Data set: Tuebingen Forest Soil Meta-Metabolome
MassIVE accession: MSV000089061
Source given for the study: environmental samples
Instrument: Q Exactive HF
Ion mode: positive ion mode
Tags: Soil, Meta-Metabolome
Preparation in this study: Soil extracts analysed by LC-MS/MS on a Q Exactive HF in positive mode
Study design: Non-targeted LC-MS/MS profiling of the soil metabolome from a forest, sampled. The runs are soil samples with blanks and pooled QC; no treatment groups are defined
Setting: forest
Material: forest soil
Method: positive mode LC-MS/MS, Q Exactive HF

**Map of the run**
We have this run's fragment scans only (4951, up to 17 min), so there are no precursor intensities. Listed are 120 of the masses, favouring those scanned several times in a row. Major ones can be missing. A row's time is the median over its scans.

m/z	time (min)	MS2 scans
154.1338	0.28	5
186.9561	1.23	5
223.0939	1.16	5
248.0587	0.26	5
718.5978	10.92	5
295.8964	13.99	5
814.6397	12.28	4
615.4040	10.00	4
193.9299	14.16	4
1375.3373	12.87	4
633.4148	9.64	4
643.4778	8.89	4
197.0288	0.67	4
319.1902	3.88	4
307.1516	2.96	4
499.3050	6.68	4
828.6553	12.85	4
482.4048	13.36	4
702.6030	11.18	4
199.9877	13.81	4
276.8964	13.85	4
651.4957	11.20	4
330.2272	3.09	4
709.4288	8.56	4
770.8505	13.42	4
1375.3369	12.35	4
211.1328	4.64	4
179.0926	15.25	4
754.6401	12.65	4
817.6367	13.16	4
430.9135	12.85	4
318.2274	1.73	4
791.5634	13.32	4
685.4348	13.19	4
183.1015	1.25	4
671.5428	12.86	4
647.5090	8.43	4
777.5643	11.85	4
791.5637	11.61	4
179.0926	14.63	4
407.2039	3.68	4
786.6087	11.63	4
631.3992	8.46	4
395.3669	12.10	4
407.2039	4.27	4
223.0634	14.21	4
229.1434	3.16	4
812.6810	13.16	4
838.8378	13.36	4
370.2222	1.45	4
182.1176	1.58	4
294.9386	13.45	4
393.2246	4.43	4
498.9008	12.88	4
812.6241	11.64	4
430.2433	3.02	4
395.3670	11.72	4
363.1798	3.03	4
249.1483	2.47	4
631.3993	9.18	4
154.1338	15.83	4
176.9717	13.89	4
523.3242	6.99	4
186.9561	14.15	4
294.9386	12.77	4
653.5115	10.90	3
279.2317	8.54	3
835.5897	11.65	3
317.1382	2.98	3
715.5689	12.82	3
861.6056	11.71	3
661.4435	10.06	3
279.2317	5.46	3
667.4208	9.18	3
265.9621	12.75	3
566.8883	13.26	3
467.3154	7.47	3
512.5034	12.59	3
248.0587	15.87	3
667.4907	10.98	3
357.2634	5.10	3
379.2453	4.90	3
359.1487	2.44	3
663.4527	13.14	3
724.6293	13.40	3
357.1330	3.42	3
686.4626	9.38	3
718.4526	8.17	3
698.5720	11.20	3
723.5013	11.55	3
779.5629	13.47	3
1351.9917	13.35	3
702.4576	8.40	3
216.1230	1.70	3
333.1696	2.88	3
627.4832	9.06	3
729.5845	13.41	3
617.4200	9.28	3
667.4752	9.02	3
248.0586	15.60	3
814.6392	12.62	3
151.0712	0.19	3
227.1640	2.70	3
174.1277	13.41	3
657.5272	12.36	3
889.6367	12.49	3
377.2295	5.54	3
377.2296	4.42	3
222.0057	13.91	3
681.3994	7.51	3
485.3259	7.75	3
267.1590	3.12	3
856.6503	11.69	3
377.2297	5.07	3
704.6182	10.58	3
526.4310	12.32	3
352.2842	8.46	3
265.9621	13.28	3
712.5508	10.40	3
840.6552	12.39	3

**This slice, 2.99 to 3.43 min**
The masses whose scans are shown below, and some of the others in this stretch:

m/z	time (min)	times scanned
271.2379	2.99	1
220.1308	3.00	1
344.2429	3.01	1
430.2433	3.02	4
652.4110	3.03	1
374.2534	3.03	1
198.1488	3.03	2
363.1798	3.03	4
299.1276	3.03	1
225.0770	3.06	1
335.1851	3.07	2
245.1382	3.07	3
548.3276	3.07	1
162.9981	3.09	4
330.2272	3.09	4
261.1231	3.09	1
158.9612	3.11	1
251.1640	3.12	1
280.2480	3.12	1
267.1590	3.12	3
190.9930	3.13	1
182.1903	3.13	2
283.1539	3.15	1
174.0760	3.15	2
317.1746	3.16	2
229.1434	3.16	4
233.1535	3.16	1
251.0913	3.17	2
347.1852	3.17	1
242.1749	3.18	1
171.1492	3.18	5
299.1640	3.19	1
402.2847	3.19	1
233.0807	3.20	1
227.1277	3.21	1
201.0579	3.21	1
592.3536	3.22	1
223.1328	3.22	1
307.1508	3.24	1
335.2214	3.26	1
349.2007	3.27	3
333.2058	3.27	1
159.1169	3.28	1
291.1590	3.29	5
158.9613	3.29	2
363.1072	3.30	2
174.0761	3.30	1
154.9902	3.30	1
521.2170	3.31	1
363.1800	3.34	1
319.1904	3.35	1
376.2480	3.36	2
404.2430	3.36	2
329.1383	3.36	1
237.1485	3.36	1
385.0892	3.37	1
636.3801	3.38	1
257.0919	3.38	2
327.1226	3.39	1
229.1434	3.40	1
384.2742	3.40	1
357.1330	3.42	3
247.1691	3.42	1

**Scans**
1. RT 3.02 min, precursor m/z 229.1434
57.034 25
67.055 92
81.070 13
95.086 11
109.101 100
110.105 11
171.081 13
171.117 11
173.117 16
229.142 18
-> Likely formula C12H20O4 ([M+H]+, ion C12H21O4+). Estimated probability 0.92.
Annotated peaks: 57.034 C3H5O+ (loss of C9H16O3); 67.055 C5H7+ (loss of C7H14O4); 81.070 C6H9+ (loss of C6H12O4); 95.086 C7H11+ (loss of C5H10O4); 109.101 C8H13+ (loss of C4H8O4); 229.142 C12H21O4+ (precursor)

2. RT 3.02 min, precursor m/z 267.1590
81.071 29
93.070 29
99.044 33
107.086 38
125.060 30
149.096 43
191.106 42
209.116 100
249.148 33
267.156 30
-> Likely formula C15H22O4 ([M+H]+, ion C15H23O4+). Estimated probability 0.79.
Annotated peaks: 81.071 C6H9+ (loss of C9H14O4); 93.070 C7H9+ (loss of C8H14O4); 99.044 C5H7O2+ (loss of C10H16O2); 107.086 C8H11+ (loss of C7H12O4); 125.060 C7H9O2+ (loss of C8H14O2); 191.106 C12H15O2+ (loss of C3H8O2); 249.148 C15H21O3+ (loss of H2O)

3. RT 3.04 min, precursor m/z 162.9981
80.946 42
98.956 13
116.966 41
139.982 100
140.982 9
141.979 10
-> Reads as inorganic or metal-containing ion. Estimated probability 0.80.

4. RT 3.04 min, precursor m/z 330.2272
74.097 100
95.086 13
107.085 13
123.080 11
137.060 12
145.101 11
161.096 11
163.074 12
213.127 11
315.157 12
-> Best ion formula, uncertain: C17H32NO5+. Estimated probability 0.76.
Annotated peaks: 95.086 C7H11+; 107.085 C8H11+; 123.080 C8H11O+; 137.060 C8H9O2+; 161.096 C11H13O+

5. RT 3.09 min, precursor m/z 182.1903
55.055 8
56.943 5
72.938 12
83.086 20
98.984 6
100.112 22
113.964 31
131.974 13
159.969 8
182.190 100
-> The ion is C12H24N+.

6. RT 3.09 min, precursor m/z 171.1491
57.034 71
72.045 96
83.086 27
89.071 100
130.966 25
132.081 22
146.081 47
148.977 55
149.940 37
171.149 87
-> Likely formula C9H18N2O ([M+H]+, ion C9H19N2O+).

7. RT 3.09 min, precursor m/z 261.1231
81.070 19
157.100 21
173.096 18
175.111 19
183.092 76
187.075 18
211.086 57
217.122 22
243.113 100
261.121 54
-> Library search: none. No confident formula. Losses from the precursor: H2O to 243.113. By mass alone: 173.096 C12H13O+, 81.070 C6H9+.

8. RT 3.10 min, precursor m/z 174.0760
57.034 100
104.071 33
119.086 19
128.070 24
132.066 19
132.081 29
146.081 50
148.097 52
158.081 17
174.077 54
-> The ion is C7H12NO4+. Estimated probability 0.98.
Annotated peaks: 57.034 C3H5O+ (loss of C4H7NO3); 104.071 C4H10NO2+ (loss of C3H2O2); 128.070 C6H10NO2+ (loss of CH2O2); 132.066 C5H10NO3+ (loss of C2H2O); 146.081 C6H12NO3+ (loss of CO); 174.077 C7H12NO4+ (precursor)

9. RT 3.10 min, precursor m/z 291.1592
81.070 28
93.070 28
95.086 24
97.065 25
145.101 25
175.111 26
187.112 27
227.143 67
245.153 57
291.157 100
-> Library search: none. No confident formula. Losses from the precursor: CH2O2 to 245.153, CH2O2 + H2O to 227.143. By mass alone: 97.065 C6H9O+, 95.086 C7H11+, 93.070 C7H9+.

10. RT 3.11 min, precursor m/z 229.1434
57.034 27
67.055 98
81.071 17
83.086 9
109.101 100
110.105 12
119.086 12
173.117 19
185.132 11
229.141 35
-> Likely formula C12H20O4 ([M+H]+, ion C12H21O4+). Estimated probability 0.92.
Annotated peaks: 57.034 C3H5O+ (loss of C9H16O3); 67.055 C5H7+ (loss of C7H14O4); 81.071 C6H9+ (loss of C6H12O4); 83.086 C6H11+ (loss of C6H10O4); 109.101 C8H13+ (loss of C4H8O4); 119.086 C9H11+; 229.141 C12H21O4+ (precursor)

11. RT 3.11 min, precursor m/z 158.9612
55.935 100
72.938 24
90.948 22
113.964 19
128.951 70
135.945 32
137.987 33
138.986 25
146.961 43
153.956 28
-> Reads as inorganic or metal-containing ion. Estimated probability 0.80.

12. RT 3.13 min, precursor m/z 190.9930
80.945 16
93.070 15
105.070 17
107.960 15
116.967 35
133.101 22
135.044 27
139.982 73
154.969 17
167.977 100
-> Reads as inorganic or metal-containing ion. Estimated probability 0.80.

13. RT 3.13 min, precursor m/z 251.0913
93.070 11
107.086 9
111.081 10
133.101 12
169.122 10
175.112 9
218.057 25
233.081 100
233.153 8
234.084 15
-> Likely formula C13H14O5 ([M+H]+, ion C13H15O5+). Estimated probability 1.00.
Annotated peaks: 93.070 C7H9+ (loss of C6H6O5); 107.086 C8H11+ (loss of C5H4O5); 111.081 C7H11O+ (loss of C6H4O4); 218.057 C12H10O4+•; 233.081 C13H13O4+ (loss of H2O)

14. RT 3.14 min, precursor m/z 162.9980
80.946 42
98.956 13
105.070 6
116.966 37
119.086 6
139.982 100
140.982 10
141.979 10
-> Reads as inorganic or metal-containing ion. Estimated probability 0.80.

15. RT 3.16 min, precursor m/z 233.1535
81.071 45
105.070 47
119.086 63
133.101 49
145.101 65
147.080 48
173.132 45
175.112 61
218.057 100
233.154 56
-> The ion is C15H21O2+. Estimated probability 1.00.
Annotated peaks: 81.071 C6H9+ (loss of C9H12O2); 105.070 C8H9+ (loss of C7H12O2); 119.086 C9H11+ (loss of C6H10O2); 147.080 C10H11O+ (loss of C5H10O); 175.112 C12H15O+ (loss of C3H6O); 233.154 C15H21O2+ (precursor)

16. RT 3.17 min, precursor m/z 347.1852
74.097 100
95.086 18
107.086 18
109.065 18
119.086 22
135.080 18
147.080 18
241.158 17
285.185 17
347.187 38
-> The ion is C20H27O5+. Estimated probability 1.00.
Annotated peaks: 95.086 C7H11+; 107.086 C8H11+; 109.065 C7H9O+; 119.086 C9H11+; 135.080 C9H11O+; 147.080 C10H11O+; 241.158 C17H21O+ (loss of C3H6O4); 285.185 C19H25O2+ (loss of CH2O3); 347.187 C20H27O5+ (precursor)

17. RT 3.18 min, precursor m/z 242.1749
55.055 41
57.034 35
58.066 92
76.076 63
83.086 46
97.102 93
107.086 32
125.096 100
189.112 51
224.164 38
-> The ion is C13H24NO3+. Estimated probability 0.92.
Candidates, with the chance of each: 10-(cyclopropylamino)-10-oxodecanoic acid, O=C(O)CCCCCCCCC(=O)NC1CC1 as [M+H]+ (12%); O=C(O)CCCCCCCCC(=O)NCCCO as [M+H-H2O]+ (in silico) (4%); other (84%)
Annotated peaks: 55.055 C4H7+ (loss of C9H17NO3); 57.034 C3H5O+ (loss of C10H19NO2); 58.066 C3H8N+ (loss of C10H16O3); 76.076 C3H10NO+ (loss of C10H14O2); 83.086 C6H11+ (loss of C7H13NO3); 97.102 C7H13+ (loss of C6H11NO3); 107.086 C8H11+ (loss of C5H13NO3); 125.096 C8H13O+ (loss of C5H11NO2); 224.164 C13H22NO2+ (loss of H2O)

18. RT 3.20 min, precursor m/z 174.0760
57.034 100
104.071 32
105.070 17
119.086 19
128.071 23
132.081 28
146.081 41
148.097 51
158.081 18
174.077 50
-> The ion is C7H12NO4+. Estimated probability 0.98.
Annotated peaks: 57.034 C3H5O+ (loss of C4H7NO3); 104.071 C4H10NO2+ (loss of C3H2O2); 128.071 C6H10NO2+ (loss of CH2O2); 146.081 C6H12NO3+ (loss of CO); 174.077 C7H12NO4+ (precursor)

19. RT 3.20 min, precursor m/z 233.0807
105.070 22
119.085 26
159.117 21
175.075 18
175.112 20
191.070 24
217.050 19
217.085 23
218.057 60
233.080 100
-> Comes out with scan 13, and together they fit one molecule, C13H14O5, as [M+H]+ there and [M+H-H2O]+ here. That would make the ion C13H13O4+.
Annotated peaks: 105.070 C8H9+ (loss of C5H4O4); 119.085 C9H11+ (loss of C4H2O4); 175.075 C11H11O2+ (loss of C2H2O2); 191.070 C11H11O3+ (loss of C2H2O); 217.050 C12H9O4+ (loss of CH4); 218.057 C12H10O4+•; 233.080 C13H13O4+ (precursor)

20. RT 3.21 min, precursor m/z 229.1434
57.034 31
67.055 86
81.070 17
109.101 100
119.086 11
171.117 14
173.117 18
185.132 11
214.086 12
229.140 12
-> Likely formula C12H20O4 ([M+H]+, ion C12H21O4+). Estimated probability 0.92.
Annotated peaks: 57.034 C3H5O+ (loss of C9H16O3); 67.055 C5H7+ (loss of C7H14O4); 81.070 C6H9+ (loss of C6H12O4); 109.101 C8H13+ (loss of C4H8O4); 119.086 C9H11+

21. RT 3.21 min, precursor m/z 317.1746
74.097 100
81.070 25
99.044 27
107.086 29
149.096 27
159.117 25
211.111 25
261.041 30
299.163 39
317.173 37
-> Likely formula C19H24O4 ([M+H]+, ion C19H25O4+). Estimated probability 0.84.
Candidates for C19H24O4 [M+H]+, with the chance of each: CC12CCC3C(CC(=O)C45OC4C(=O)CCC35C)C1CCC2=O (5%); gibberellin A9, C=C1CC23CC1CCC2C12CCCC(C)(C(=O)O1)C2C3C(=O)O (5%); other (90%)
Annotated peaks: 81.070 C6H9+; 99.044 C5H7O2+; 107.086 C8H11+; 211.111 C15H15O+ (loss of C4H10O3); 317.173 C19H25O4+ (precursor)

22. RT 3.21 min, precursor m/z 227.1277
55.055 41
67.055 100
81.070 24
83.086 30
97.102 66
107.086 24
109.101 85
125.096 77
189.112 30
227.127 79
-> The ion is C12H19O4+. Estimated probability 0.99.
Annotated peaks: 55.055 C4H7+ (loss of C8H12O4); 67.055 C5H7+ (loss of C7H12O4); 81.070 C6H9+ (loss of C6H10O4); 83.086 C6H11+ (loss of C6H8O4); 97.102 C7H13+ (loss of C5H6O4); 107.086 C8H11+ (loss of C4H8O4); 109.101 C8H13+ (loss of C4H6O4); 125.096 C8H13O+ (loss of C4H6O3); 189.112 C9H17O4+ (loss of C3H2); 227.127 C12H19O4+ (precursor)

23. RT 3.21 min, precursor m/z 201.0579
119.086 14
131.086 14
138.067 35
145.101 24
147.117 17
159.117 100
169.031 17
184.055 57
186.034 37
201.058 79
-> Likely formula C9H12O3S ([M+H]+, ion C9H13O3S+).

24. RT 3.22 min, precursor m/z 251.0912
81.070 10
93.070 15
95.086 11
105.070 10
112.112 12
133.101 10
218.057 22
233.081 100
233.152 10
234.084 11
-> Likely formula C13H14O5 ([M+H]+, ion C13H15O5+). Estimated probability 0.98.
Annotated peaks: 81.070 C6H9+ (loss of C7H6O5); 93.070 C7H9+ (loss of C6H6O5); 95.086 C7H11+ (loss of C6H4O5); 105.070 C8H9+ (loss of C5H6O5); 218.057 C12H10O4+•; 233.081 C13H13O4+ (loss of H2O)

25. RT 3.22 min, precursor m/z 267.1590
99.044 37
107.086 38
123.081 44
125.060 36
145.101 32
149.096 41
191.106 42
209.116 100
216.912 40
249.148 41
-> Likely formula C15H22O4 ([M+H]+, ion C15H23O4+). Estimated probability 0.79.
Annotated peaks: 99.044 C5H7O2+ (loss of C10H16O2); 107.086 C8H11+ (loss of C7H12O4); 123.081 C8H11O+ (loss of C7H12O3); 125.060 C7H9O2+ (loss of C8H14O2); 191.106 C12H15O2+ (loss of C3H8O2)

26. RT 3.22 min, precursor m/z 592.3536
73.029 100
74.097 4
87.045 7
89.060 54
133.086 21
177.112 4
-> Likely formula C25H50O14 ([M+NH4]+, ion C25H54NO14+). Estimated probability 0.97. Likely class: Carboxylic acids and derivatives.
Candidates for C25H50O14 [M+NH4]+, with the chance of each: O=COCCOCCOCCOCCOCCOCCOCCOCCOCCOCCOCCOCCO (in silico) (19%); COC(=O)COCCOCCOCCOCCOCCOCCOCCOCCOCCOCCOCCO (5%); O=C(O)CCOCCOCCOCCOCCOCCOCCOCCOCCOCCOCCOCCO (4%); other (72%)
Annotated peaks: 73.029 C3H5O2+; 87.045 C4H7O2+; 89.060 C4H9O2+; 177.112 C8H17O4+

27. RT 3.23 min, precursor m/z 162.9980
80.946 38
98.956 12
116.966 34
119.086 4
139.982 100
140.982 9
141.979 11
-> Reads as inorganic or metal-containing ion. Estimated probability 0.80.

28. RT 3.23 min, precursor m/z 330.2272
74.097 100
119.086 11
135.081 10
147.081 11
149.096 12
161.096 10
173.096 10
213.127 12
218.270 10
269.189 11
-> Best ion formula, uncertain: C17H32NO5+. Estimated probability 0.83.
Annotated peaks: 119.086 C9H11+; 135.081 C9H11O+; 147.081 C10H11O+; 161.096 C11H13O+; 173.096 C12H13O+; 213.127 C15H17O+

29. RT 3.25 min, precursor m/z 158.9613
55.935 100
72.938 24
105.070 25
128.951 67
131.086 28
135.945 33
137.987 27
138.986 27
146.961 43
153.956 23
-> Reads as salt cluster ion. Estimated probability 0.80.

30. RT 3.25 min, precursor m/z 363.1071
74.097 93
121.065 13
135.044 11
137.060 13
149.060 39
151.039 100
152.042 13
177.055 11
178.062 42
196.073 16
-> Likely formula C18H18O8 ([M+H]+, ion C18H19O8+). Estimated probability 0.96.
Candidates for C18H18O8 [M+H]+, with the chance of each: COc1cc(C(=O)C(CO)Oc2ccc(C(=O)O)cc2OC)ccc1O (in silico) (12%); COc1cc(C(=O)O)ccc1OC(C)Oc1ccc(C(=O)O)cc1OC (4%); other (84%)
Annotated peaks: 121.065 C8H9O+; 135.044 C8H7O2+; 137.060 C8H9O2+; 149.060 C9H9O2+; 151.039 C8H7O3+; 177.055 C10H9O3+ (loss of C8H10O5); 178.062 C10H10O3+•; 196.073 C10H12O4+•

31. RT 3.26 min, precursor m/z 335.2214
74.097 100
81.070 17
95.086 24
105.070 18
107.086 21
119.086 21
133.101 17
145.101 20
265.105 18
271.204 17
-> Likely formula C20H30O4 ([M+H]+, ion C20H31O4+). Estimated probability 0.95.
Candidates for C20H30O4 [M+H]+, with the chance of each: CC(C)C1(O)C=C2C(=O)CC3C(C)(C(=O)O)CCCC3(C)C2CC1 (35%); trochelioid B, CC1=CCCC(C)(O)C(O)CCC(C)=CC2OC(=O)C(C)=C2CC1 (5%); C=C1C(=O)OC2CC1C(O)CC(C)=CCCC(C)=CC(O)CC2C (5%); 1,4-Dihydroxycembra-2E,7E,11Z-trien-20,10-olide (3), CC1=CCCC(C)(O)C=CC(O)(C(C)C)CCC2=CC(C1)OC2=O (4%); Crassocolide d, C=C1C(=O)OC2CC(C)=CCCC(C)=CCCC(C)(O)C(O)CC12 (3%); other (48%)
Annotated peaks: 81.070 C6H9+; 95.086 C7H11+; 105.070 C8H9+; 107.086 C8H11+; 119.086 C9H11+

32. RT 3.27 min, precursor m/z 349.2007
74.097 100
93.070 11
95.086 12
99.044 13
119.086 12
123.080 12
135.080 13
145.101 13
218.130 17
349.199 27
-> Likely formula C20H28O5 ([M+H]+, ion C20H29O5+). Estimated probability 0.92.
Annotated peaks: 93.070 C7H9+; 95.086 C7H11+; 99.044 C5H7O2+; 119.086 C9H11+; 123.080 C8H11O+; 135.080 C9H11O+; 218.130 C14H18O2+•; 349.199 C20H29O5+ (precursor)

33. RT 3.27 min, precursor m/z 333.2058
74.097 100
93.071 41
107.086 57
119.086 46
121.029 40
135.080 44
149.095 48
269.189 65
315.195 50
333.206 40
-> The ion is C20H29O4+. Estimated probability 1.00.
Annotated peaks: 93.071 C7H9+; 107.086 C8H11+; 119.086 C9H11+; 121.029 C7H5O2+; 135.080 C9H11O+ (loss of C11H18O3); 315.195 C20H27O3+ (loss of H2O); 333.206 C20H29O4+ (precursor)

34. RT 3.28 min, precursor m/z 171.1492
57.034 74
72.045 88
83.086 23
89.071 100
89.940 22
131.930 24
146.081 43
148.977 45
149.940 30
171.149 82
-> Likely formula C9H18N2O ([M+H]+, ion C9H19N2O+). Estimated probability 0.81.
Annotated peaks: 57.034 C3H5O+ (loss of C6H14N2); 72.045 C3H6NO+ (loss of C6H13N); 83.086 C6H11+ (loss of C3H8N2O); 89.071 C3H9N2O+ (loss of C6H10); 171.149 C9H19N2O+ (precursor)

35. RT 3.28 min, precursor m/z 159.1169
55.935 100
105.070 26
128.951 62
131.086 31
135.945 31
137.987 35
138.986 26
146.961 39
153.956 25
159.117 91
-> Best ion formula, uncertain: C12H15+. May be an in-source fragment. Much of the strong signal is not assigned to this ion.

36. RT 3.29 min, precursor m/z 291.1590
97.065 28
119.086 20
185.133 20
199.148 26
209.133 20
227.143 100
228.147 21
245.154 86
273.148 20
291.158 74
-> The ion is C17H23O4+. Estimated probability 1.00.
Annotated peaks: 97.065 C6H9O+ (loss of C11H14O3); 119.086 C9H11+ (loss of C8H12O4); 185.133 C14H17+ (loss of C3H6O4); 199.148 C15H19+ (loss of C2H4O4); 209.133 C16H17+; 227.143 C16H19O+ (loss of CH2O2 + H2O); 245.154 C16H21O2+ (loss of CH2O2); 273.148 C17H21O3+ (loss of H2O); 291.158 C17H23O4+ (precursor)

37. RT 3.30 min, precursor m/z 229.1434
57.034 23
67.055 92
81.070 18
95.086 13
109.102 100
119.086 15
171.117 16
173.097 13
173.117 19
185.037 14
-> Likely formula C12H20O4 ([M+H]+, ion C12H21O4+). Estimated probability 0.91.
Annotated peaks: 57.034 C3H5O+ (loss of C9H16O3); 67.055 C5H7+ (loss of C7H14O4); 81.070 C6H9+ (loss of C6H12O4); 95.086 C7H11+ (loss of C5H10O4); 109.102 C8H13+ (loss of C4H8O4); 119.086 C9H11+

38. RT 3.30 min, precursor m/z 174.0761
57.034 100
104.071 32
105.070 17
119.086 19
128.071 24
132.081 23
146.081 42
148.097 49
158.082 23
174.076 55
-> The ion is C7H12NO4+. Estimated probability 0.98.
Annotated peaks: 57.034 C3H5O+ (loss of C4H7NO3); 104.071 C4H10NO2+ (loss of C3H2O2); 128.071 C6H10NO2+ (loss of CH2O2); 146.081 C6H12NO3+ (loss of CO); 174.076 C7H12NO4+ (precursor)

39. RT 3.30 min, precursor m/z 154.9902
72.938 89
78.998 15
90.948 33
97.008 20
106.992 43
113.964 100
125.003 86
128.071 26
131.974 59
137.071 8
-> Probably not a sample metabolite as such: iron adduct ion, FeC4H7N2O+. Estimated probability 0.90.

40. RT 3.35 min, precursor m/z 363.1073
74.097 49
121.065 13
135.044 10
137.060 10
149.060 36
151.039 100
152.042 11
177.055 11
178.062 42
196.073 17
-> Likely formula C18H18O8 ([M+H]+, ion C18H19O8+). Estimated probability 0.97.
Candidates for C18H18O8 [M+H]+, with the chance of each: COc1cc(C(=O)C(CO)Oc2ccc(C(=O)O)cc2OC)ccc1O (in silico) (12%); COc1cc(C(=O)O)ccc1OC(C)Oc1ccc(C(=O)O)cc1OC (4%); other (84%)
Annotated peaks: 121.065 C8H9O+; 135.044 C8H7O2+; 137.060 C8H9O2+; 149.060 C9H9O2+; 151.039 C8H7O3+; 177.055 C10H9O3+ (loss of C8H10O5); 178.062 C10H10O3+•; 196.073 C10H12O4+•

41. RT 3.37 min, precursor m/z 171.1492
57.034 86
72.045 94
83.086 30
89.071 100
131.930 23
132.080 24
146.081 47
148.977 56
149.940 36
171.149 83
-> Likely formula C9H18N2O ([M+H]+, ion C9H19N2O+).

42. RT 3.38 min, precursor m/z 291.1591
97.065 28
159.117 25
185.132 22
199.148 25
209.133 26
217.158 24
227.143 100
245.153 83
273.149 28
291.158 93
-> Likely formula C17H22O4 ([M+H]+, ion C17H23O4+). Estimated probability 0.93.
Annotated peaks: 97.065 C6H9O+ (loss of C11H14O3); 185.132 C14H17+ (loss of C3H6O4); 199.148 C15H19+ (loss of C2H4O4); 209.133 C16H17+; 217.158 C15H21O+ (loss of C2H2O3); 227.143 C16H19O+ (loss of CH2O2 + H2O); 245.153 C16H21O2+ (loss of CH2O2); 273.149 C17H21O3+ (loss of H2O); 291.158 C17H23O4+ (precursor)

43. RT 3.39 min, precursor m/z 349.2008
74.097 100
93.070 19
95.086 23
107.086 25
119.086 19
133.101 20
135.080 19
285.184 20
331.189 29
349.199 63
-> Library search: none. No confident formula. By mass alone: 135.080 C9H11O+, 119.086 C9H11+, 107.086 C8H11+, 95.086 C7H11+, 93.070 C7H9+.

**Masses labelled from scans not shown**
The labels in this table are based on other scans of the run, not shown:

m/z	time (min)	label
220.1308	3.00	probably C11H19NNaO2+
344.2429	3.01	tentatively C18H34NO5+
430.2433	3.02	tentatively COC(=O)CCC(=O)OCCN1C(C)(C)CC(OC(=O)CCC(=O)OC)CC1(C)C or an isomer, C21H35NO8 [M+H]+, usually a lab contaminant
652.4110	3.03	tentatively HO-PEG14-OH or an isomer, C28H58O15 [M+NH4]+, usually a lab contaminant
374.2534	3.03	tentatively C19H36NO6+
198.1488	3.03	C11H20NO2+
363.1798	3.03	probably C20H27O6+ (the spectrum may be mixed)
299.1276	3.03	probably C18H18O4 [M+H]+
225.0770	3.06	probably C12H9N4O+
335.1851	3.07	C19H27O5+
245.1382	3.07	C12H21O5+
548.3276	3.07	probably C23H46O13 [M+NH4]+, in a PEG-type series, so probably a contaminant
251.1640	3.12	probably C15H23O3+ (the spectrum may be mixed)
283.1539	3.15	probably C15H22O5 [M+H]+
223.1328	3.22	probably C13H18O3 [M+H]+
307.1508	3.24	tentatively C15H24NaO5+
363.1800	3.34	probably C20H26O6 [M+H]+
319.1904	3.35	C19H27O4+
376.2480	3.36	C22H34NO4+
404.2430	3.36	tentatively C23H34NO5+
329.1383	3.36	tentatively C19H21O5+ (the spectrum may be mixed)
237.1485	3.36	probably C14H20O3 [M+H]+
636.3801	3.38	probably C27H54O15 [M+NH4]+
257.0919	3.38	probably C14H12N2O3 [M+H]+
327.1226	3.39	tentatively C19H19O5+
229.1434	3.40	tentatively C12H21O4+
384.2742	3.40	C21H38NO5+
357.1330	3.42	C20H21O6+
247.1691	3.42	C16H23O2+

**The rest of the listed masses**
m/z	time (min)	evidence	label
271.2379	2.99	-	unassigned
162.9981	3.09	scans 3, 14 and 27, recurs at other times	probably an inorganic or metal-containing ion (perhaps background, or a peak's tail)
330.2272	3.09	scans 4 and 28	tentatively C17H32NO5+
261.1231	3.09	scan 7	unassigned
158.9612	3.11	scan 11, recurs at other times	probably an inorganic or metal-containing ion (perhaps background, or a peak's tail)
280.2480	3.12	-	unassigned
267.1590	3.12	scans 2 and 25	probably C15H22O4 [M+H]+
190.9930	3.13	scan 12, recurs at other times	probably an inorganic or metal-containing ion (perhaps background, or a peak's tail)
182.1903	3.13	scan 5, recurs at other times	probably C12H24N+ (perhaps background, or a peak's tail)
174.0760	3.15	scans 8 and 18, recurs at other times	C7H12NO4+ (perhaps background, or a peak's tail)
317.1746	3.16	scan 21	probably C19H24O4 [M+H]+
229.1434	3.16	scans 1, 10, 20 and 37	probably C12H20O4 [M+H]+
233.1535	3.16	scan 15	C15H21O2+
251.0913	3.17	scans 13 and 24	probably C13H14O5 [M+H]+
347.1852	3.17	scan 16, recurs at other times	C20H27O5+ (perhaps background, or a peak's tail)
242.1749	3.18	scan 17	C13H24NO3+
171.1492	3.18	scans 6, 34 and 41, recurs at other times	probably C9H18N2O [M+H]+ (perhaps background, or a peak's tail)
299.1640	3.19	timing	probably [M+H-H2O]+ of the molecule that gives 317.1746 (C19H24O4)
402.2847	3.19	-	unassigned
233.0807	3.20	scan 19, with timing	probably [M+H-H2O]+ of the molecule that gives 251.0913 (C13H14O5)
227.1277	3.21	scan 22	C12H19O4+
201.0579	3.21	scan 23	probably C9H12O3S [M+H]+
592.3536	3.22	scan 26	probably C25H50O14 [M+NH4]+, in a PEG-type series, so probably a contaminant
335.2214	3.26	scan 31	probably C20H30O4 [M+H]+
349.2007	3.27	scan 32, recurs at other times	probably C20H28O5 [M+H]+ (perhaps background, or a peak's tail)
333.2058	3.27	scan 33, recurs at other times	C20H29O4+ (perhaps background, or a peak's tail)
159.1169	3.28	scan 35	tentatively C12H15+ (the spectrum may be mixed)
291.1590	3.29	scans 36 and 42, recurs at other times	probably C17H22O4 [M+H]+ (perhaps background, or a peak's tail)
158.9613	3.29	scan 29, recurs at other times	probably a salt cluster ion (perhaps background, or a peak's tail)
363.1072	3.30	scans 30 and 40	probably C18H18O8 [M+H]+
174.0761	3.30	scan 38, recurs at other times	C7H12NO4+ (perhaps background, or a peak's tail)
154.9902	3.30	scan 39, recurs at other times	probably an iron adduct ion (perhaps background, or a peak's tail)
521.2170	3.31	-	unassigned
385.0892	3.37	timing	probably [M+Na]+ of the molecule that gives 363.1072 (C18H18O8)

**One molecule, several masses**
- At 3.16 min, 2 masses probably come from one molecule, C19H24O4: 317.1746 [M+H]+ and 299.1640 [M+H-H2O]+.
- At 3.17 min, 2 masses probably come from one molecule, C13H14O5: 251.0913 [M+H]+ and 233.0807 [M+H-H2O]+.
- At 3.30 min, 2 masses probably come from one molecule, C18H18O8: 363.1072 [M+H]+ and 385.0892 [M+Na]+.